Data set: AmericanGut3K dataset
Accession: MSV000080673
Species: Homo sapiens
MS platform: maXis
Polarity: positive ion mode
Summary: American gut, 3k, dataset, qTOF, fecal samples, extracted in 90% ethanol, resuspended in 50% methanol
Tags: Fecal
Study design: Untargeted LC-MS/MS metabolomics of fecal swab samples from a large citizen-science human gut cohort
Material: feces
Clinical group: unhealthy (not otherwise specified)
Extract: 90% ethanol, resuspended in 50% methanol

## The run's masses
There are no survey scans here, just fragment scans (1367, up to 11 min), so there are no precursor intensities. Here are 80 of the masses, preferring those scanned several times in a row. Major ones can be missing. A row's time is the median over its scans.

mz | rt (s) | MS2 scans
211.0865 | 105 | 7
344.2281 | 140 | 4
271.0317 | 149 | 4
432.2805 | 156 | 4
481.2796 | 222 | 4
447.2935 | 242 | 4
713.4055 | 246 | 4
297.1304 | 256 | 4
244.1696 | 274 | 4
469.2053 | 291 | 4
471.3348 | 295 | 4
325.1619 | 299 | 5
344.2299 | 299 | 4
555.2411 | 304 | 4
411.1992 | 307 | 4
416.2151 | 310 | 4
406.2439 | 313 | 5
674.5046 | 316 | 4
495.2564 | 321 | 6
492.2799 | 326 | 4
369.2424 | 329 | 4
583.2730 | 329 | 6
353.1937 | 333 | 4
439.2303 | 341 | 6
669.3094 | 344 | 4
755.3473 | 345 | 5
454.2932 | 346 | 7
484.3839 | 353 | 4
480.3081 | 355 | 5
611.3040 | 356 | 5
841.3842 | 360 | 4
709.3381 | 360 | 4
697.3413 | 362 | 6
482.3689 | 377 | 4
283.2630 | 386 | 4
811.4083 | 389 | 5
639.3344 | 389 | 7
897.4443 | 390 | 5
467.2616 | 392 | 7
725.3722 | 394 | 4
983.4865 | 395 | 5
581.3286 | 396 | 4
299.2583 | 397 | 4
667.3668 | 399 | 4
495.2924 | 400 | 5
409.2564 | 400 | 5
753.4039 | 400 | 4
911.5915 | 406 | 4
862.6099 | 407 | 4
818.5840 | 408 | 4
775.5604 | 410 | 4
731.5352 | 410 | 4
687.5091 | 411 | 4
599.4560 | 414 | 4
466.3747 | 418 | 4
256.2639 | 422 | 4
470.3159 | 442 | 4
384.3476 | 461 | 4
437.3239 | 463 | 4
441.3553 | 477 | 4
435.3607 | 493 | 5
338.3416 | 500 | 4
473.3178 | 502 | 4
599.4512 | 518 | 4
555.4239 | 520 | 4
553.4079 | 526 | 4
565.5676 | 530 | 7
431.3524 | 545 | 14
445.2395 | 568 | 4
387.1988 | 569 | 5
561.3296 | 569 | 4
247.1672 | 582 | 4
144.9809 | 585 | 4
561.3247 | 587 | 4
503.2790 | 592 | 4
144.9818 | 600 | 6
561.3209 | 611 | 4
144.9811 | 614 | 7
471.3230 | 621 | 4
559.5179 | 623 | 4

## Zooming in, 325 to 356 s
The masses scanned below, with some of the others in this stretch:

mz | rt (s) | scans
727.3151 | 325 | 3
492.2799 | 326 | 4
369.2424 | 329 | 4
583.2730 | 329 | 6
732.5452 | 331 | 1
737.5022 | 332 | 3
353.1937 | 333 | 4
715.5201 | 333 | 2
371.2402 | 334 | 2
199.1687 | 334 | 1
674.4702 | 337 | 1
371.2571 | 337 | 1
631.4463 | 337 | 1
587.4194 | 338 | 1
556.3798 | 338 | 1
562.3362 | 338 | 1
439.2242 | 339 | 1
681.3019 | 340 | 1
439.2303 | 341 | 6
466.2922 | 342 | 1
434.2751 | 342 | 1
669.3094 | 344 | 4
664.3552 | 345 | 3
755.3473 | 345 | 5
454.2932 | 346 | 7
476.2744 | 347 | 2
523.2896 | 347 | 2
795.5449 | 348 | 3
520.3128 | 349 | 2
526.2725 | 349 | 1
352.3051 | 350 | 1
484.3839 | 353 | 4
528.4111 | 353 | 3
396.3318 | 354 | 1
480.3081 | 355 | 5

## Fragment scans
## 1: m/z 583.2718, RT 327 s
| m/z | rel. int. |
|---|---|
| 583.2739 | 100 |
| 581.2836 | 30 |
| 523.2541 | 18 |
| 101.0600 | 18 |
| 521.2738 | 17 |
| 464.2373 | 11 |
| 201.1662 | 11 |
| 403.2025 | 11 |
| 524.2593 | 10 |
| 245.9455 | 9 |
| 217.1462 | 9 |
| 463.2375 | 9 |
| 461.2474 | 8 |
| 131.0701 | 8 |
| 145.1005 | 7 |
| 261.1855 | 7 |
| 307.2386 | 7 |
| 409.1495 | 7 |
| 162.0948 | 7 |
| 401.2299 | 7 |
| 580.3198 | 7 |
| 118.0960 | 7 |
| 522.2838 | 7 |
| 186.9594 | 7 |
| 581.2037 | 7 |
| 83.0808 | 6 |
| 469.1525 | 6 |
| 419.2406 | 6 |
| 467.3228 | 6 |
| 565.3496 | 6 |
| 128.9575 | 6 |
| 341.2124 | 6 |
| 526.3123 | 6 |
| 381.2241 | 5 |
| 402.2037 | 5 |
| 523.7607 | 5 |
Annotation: Best ion formula, uncertain: C29H43O12+. This scan alone may not settle the call.

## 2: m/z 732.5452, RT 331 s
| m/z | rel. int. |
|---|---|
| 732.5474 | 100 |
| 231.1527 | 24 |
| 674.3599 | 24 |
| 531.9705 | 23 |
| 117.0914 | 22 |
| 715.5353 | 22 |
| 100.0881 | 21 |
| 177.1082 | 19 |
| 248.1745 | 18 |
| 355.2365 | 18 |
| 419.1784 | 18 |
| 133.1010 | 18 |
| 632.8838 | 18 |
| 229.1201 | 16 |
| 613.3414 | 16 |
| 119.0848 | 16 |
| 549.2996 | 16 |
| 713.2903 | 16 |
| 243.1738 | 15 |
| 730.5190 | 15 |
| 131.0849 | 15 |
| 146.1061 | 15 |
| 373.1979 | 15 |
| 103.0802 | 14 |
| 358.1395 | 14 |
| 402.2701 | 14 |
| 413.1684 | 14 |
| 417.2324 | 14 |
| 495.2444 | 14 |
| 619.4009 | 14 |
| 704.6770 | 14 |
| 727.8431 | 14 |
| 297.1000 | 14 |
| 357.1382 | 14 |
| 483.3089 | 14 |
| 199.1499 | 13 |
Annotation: Best ion formula, uncertain: C36H78NO13+. This scan alone may not settle the call. Some main peaks are unassigned, so the spectrum may be mixed.

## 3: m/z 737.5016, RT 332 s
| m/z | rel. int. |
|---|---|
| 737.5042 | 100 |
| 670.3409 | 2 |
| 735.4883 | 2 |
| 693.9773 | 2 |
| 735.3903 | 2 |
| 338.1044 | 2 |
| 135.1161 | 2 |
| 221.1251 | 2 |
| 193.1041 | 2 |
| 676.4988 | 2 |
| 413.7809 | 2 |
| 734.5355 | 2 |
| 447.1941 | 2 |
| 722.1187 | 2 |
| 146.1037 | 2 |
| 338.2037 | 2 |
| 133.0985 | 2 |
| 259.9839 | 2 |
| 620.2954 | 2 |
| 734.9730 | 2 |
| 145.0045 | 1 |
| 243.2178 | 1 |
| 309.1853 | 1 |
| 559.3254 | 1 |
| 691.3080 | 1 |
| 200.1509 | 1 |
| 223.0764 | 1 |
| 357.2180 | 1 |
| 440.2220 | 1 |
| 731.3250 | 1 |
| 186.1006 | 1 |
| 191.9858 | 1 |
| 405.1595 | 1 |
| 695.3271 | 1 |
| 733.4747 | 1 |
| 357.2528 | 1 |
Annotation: Best ion formula, uncertain: C36H74NaO13+. This ion alone may not settle the call.

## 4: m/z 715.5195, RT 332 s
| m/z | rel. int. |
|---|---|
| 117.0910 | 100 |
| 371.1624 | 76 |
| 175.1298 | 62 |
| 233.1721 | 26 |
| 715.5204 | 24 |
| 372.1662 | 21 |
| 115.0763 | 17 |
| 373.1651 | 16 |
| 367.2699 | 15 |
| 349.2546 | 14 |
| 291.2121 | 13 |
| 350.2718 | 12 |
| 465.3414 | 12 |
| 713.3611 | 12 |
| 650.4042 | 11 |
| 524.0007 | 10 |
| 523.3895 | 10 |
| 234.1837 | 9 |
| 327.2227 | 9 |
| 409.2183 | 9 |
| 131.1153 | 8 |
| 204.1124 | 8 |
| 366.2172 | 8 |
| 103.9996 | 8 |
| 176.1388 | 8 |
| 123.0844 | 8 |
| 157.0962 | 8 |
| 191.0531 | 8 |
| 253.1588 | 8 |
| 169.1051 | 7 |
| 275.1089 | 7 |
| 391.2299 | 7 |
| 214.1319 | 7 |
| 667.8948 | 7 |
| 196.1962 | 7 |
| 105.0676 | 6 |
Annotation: Composition C36H75O13+; not identified further.

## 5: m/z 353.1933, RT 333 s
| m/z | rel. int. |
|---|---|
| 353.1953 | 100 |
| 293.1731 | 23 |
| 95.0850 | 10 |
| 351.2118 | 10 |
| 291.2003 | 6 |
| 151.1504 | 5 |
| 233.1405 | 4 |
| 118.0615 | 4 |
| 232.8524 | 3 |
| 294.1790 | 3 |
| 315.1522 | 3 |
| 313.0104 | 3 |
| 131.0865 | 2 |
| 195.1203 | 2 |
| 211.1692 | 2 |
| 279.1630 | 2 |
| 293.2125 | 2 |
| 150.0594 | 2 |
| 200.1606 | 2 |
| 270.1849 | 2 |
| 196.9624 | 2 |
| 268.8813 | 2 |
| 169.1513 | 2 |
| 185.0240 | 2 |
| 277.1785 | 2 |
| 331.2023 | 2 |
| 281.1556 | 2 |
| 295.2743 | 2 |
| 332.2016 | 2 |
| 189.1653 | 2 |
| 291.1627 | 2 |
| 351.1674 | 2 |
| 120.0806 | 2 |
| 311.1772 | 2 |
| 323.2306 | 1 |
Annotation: Best ion formula, uncertain: C17H30NaO6+.

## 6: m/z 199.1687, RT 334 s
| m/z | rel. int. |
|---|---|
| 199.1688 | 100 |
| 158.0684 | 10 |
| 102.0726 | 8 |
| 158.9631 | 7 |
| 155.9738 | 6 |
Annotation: Likely formula C12H22O2 ([M+H]+, ion C12H23O2+).

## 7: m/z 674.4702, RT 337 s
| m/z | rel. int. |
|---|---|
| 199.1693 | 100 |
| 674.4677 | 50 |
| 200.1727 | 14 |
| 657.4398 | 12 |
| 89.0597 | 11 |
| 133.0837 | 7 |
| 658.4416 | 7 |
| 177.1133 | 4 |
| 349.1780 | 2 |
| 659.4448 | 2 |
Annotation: Likely CCCCCCCCCC(=O)OCCOCCOCCOCCOCCOCCOCCOCCOCCOCCOCCO (C32H64O13, [M+NH4]+). Estimated probability 0.76. Likely class: Fatty Acyls.
Structure candidates for C32H64O13 [M+NH4]+, most likely first:
- CCCCCCCCCC(=O)OCCOCCOCCOCCOCCOCCOCCOCCOCCOCCOCCO 0.76
- not listed 0.24
Peak formulas, by exact mass:
- m/z 89.0597 C4H9O2+ (*CCOCCO)
- m/z 199.1693 C12H23O2+ (*CCOC(=O)CCCCCCCCC)
- m/z 657.4398 C32H65O13+
- m/z 674.4677 C32H68NO13+ precursor

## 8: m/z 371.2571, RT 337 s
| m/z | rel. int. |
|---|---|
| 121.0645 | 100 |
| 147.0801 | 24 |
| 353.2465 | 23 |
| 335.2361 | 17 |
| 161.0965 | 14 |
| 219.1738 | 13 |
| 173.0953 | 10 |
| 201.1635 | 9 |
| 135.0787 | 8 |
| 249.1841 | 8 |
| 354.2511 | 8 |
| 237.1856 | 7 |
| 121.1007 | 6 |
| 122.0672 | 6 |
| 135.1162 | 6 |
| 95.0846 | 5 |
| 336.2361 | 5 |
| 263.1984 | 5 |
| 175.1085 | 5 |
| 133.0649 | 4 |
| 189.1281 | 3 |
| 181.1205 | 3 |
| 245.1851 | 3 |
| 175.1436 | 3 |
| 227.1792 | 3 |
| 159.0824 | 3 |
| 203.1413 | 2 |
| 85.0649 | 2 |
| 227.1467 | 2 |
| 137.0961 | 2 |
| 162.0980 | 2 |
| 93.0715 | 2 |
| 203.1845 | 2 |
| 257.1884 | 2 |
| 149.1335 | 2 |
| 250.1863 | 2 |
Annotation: Tentatively 3-Oxochola-1,4-dien-24-oic Acid, CC(CCC(=O)O)C1CCC2C3CCC4=CC(=O)C=CC4(C)C3CCC12C (C24H34O3, [M+H]+). Estimated probability 0.63. Likely class: Steroids and steroid derivatives.
Structure candidates for C24H34O3 [M+H]+, most likely first:
- 3-Oxochola-1,4-dien-24-oic Acid, CC(CCC(=O)O)C1CCC2C3CCC4=CC(=O)C=CC4(C)C3CCC12C 0.63
- not listed 0.37
Peak formulas, by exact mass:
- m/z 95.0846 C7H11+
- m/z 121.0645 C8H9O+
- m/z 121.1007 C9H13+
- m/z 133.0649 C9H9O+
- m/z 135.1162 C10H15+
- m/z 147.0801 C10H11O+
- m/z 161.0965 C11H13O+
- m/z 173.0953 C12H13O+
- m/z 201.1635 C15H21+
- m/z 219.1738 C15H23O+
- m/z 237.1856 C15H25O2+
- m/z 249.1841 C16H25O2+
- m/z 263.1984 C17H27O2+
- m/z 335.2361 C24H31O+
- m/z 353.2465 C24H33O2+

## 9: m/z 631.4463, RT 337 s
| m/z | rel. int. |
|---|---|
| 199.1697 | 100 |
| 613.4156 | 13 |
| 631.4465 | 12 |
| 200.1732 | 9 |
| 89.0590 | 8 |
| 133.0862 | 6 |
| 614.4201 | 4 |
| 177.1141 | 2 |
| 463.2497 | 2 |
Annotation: Small ions: 133.0862 C6H13O3+, 89.0590 C4H9O2+. Formula: undetermined. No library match.

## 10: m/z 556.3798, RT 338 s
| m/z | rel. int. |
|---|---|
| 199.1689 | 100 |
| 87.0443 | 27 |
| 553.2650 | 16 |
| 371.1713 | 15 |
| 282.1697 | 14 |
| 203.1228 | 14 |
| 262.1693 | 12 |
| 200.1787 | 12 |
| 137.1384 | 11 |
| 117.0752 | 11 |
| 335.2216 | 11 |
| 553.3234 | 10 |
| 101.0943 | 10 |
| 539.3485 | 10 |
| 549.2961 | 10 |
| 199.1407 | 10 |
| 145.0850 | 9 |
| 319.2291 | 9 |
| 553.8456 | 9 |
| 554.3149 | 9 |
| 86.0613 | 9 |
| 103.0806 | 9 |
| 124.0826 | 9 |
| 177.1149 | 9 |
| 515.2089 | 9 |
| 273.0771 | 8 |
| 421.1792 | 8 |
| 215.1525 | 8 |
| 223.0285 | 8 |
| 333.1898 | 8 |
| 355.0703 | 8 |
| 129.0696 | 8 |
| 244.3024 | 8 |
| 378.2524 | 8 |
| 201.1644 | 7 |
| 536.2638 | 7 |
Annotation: Small ions: 129.0696 C10H9+, 87.0443 C4H7O2+. Formula: undetermined. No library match.

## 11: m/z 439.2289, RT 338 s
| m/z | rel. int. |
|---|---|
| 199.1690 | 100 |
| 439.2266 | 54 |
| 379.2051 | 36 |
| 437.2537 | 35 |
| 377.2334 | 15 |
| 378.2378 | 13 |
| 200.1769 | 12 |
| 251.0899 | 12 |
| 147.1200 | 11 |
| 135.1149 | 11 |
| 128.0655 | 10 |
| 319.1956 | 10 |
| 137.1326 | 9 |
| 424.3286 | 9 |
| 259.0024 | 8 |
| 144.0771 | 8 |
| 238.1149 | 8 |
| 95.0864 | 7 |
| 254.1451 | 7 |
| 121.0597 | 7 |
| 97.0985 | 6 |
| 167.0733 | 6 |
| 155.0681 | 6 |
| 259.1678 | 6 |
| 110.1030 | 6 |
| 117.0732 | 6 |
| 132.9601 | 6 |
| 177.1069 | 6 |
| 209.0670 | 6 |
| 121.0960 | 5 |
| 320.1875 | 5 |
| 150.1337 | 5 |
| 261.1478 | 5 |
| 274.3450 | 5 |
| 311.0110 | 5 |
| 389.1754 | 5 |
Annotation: Best ion formula, uncertain: C21H36NaO8+. This scan alone may not settle the call. Estimated probability 0.82.
Peak formulas, by exact mass:
- m/z 95.0864 C7H11+
- m/z 137.1326 C10H17+
- m/z 155.0681 C6H12NaO3+
- m/z 199.1690 C12H23O2+
- m/z 251.0899 C11H16NaO5+
- m/z 259.1678 C15H24NaO2+
- m/z 439.2266 C21H36NaO8+ precursor

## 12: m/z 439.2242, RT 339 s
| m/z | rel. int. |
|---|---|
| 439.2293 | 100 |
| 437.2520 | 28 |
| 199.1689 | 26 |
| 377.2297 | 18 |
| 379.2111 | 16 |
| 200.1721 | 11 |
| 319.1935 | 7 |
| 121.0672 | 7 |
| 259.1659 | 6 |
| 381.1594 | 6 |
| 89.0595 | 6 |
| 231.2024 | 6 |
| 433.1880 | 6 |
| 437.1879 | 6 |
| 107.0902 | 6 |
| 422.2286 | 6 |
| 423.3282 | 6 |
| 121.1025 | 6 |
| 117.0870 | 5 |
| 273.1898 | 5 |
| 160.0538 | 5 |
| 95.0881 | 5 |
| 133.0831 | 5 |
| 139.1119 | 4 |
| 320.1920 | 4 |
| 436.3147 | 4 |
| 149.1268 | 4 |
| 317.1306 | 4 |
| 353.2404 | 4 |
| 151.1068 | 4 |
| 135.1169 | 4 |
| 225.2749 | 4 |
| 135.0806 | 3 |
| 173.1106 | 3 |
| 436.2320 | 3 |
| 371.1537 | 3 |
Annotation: Small ions: 151.1068 C5H15N2O3+, 139.1119 C9H15O+, 135.1169 C10H15+, 135.0806 C9H11O+, 89.0595 C4H9O2+. Often a marker: 89.0595 (polyethylene glycol unit); isomers are possible. Formula: undetermined. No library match.

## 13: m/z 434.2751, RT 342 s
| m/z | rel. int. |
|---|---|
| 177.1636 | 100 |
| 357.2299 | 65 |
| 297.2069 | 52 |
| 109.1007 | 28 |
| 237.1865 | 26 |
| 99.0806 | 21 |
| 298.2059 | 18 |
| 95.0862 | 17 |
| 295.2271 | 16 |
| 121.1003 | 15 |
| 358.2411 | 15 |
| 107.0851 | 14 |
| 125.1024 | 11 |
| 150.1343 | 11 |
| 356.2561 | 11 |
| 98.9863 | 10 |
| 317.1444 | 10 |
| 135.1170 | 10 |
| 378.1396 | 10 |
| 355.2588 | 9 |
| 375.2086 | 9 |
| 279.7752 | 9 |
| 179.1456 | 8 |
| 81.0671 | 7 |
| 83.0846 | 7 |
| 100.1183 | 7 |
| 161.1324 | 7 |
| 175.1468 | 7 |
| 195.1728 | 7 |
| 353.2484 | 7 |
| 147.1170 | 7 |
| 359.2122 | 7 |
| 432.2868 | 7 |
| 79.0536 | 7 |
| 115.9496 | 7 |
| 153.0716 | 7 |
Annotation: Best ion formula, uncertain: C21H40NO8+. Estimated probability 0.83.
Peak formulas, by exact mass:
- m/z 79.0536 C6H7+
- m/z 83.0846 C6H11+
- m/z 95.0862 C7H11+
- m/z 99.0806 C6H11O+
- m/z 107.0851 C8H11+
- m/z 109.1007 C8H13+
- m/z 121.1003 C9H13+
- m/z 135.1170 C10H15+
- m/z 147.1170 C11H15+
- m/z 161.1324 C12H17+
- m/z 175.1468 C13H19+
- m/z 177.1636 C13H21+
- m/z 195.1728 C13H23O+
- m/z 295.2271 C18H31O3+
- m/z 297.2069 C17H29O4+
- m/z 317.1444 C14H23NO7+•

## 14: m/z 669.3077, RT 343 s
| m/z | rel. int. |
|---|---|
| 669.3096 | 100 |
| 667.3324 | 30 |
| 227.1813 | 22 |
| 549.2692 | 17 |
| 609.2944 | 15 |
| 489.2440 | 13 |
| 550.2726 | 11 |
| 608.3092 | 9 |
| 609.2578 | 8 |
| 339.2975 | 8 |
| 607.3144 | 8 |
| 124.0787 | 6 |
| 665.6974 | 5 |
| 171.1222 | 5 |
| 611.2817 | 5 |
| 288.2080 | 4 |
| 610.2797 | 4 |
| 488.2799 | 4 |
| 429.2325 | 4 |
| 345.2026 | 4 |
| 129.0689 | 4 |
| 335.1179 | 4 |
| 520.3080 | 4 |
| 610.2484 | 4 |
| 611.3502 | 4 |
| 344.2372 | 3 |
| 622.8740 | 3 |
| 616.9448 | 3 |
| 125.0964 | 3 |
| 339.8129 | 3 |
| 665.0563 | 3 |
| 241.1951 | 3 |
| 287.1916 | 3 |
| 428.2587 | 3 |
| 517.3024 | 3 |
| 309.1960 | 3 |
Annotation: Best ion formula, uncertain: C31H50NaO14+. This scan alone may not settle the call.

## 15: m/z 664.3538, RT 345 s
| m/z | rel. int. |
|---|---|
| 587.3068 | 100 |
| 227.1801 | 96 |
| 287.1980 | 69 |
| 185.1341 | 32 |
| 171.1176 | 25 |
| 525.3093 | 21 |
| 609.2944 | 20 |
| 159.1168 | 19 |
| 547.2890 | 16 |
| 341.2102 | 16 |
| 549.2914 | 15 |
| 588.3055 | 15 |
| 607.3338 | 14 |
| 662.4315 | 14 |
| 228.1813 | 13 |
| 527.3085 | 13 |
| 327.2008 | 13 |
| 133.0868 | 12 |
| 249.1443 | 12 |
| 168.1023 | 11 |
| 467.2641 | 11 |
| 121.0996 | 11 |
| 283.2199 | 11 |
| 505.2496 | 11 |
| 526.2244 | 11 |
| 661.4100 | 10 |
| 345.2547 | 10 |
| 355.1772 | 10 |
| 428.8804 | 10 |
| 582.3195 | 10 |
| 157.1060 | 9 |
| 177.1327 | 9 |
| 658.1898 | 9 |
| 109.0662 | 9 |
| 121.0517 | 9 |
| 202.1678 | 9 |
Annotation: Best ion formula, uncertain: C39H46N5O5+. This scan alone may not settle the call. Estimated probability 0.66.
Peak formulas, by exact mass:
- m/z 159.1168 C12H15+
- m/z 168.1023 C9H14NO2+
- m/z 171.1176 C13H15+
- m/z 227.1801 C17H23+
- m/z 249.1443 C10H21N2O5+
- m/z 287.1980 C17H25N3O+•
- m/z 327.2008 C15H27N4O4+
- m/z 341.2102 C22H29O3+
- m/z 467.2641 C26H35N4O4+
- m/z 547.2890 C31H39N4O5+
- m/z 549.2914 C30H39N5O5+•
- m/z 587.3068 C33H41N5O5+•
- m/z 588.3055 C37H40N4O3+•
- m/z 609.2944 C35H39N5O5+•

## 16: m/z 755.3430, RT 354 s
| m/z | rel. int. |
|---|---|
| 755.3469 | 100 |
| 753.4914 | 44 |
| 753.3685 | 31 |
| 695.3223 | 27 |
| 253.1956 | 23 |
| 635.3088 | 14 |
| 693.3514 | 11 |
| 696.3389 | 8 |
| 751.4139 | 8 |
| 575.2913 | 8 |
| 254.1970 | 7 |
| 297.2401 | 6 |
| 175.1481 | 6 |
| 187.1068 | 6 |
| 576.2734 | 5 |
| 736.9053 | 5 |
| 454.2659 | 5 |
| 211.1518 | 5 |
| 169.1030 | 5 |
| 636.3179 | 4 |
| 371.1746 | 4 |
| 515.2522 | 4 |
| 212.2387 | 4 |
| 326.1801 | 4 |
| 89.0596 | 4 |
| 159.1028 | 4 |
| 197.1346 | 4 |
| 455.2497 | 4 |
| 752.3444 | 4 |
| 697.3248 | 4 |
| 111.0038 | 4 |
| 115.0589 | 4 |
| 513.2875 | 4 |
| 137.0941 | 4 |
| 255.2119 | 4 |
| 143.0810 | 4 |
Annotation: Losses from the precursor: C2H4O2 to 695.3223. Small ions: 143.0810 C6H11N2O2+, 89.0596 C4H9O2+. Formula: undetermined. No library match.

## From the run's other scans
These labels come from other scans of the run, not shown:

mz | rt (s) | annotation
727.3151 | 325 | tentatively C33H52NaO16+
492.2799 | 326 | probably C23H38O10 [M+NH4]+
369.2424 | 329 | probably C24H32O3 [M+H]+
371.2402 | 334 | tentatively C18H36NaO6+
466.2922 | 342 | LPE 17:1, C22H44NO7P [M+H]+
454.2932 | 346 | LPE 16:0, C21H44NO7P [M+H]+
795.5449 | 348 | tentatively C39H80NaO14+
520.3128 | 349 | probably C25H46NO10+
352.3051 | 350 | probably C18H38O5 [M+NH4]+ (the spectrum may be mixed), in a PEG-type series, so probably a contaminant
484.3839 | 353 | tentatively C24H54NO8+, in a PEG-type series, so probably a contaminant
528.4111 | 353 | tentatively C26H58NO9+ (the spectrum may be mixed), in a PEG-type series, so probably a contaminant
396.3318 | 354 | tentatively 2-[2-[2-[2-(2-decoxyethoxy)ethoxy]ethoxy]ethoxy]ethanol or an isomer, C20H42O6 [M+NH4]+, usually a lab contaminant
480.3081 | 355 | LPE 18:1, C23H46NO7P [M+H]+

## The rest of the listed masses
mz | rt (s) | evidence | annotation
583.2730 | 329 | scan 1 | tentatively C29H43O12+
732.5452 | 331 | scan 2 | tentatively C36H78NO13+ (the spectrum may be mixed)
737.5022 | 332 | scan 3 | tentatively C36H74NaO13+
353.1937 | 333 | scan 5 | tentatively C17H30NaO6+
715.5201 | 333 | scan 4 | probably C36H75O13+
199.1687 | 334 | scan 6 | probably C12H22O2 [M+H]+
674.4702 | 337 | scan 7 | likely CCCCCCCCCC(=O)OCCOCCOCCOCCOCCOCCOCCOCCOCCOCCOCCO, C32H64O13 [M+NH4]+, usually a lab contaminant
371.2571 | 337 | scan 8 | tentatively 3-Oxochola-1,4-dien-24-oic Acid, C24H34O3 [M+H]+
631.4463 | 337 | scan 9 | unknown
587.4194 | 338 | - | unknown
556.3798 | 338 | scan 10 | unknown
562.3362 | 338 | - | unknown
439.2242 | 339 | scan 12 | unknown
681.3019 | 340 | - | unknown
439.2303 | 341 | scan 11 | tentatively C21H36NaO8+
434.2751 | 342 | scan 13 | tentatively C21H40NO8+
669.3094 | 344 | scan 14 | tentatively C31H50NaO14+
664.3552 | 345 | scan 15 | tentatively C39H46N5O5+
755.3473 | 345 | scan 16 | unknown
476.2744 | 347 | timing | probably [M+Na]+ of the molecule that gives 454.2932 (LPE 16:0)
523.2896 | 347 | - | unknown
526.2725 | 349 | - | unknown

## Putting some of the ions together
- At 346 s, 2 masses probably come from one molecule, LPE 16:0 (C21H44NO7P): 454.2932 [M+H]+ and 476.2744 [M+Na]+.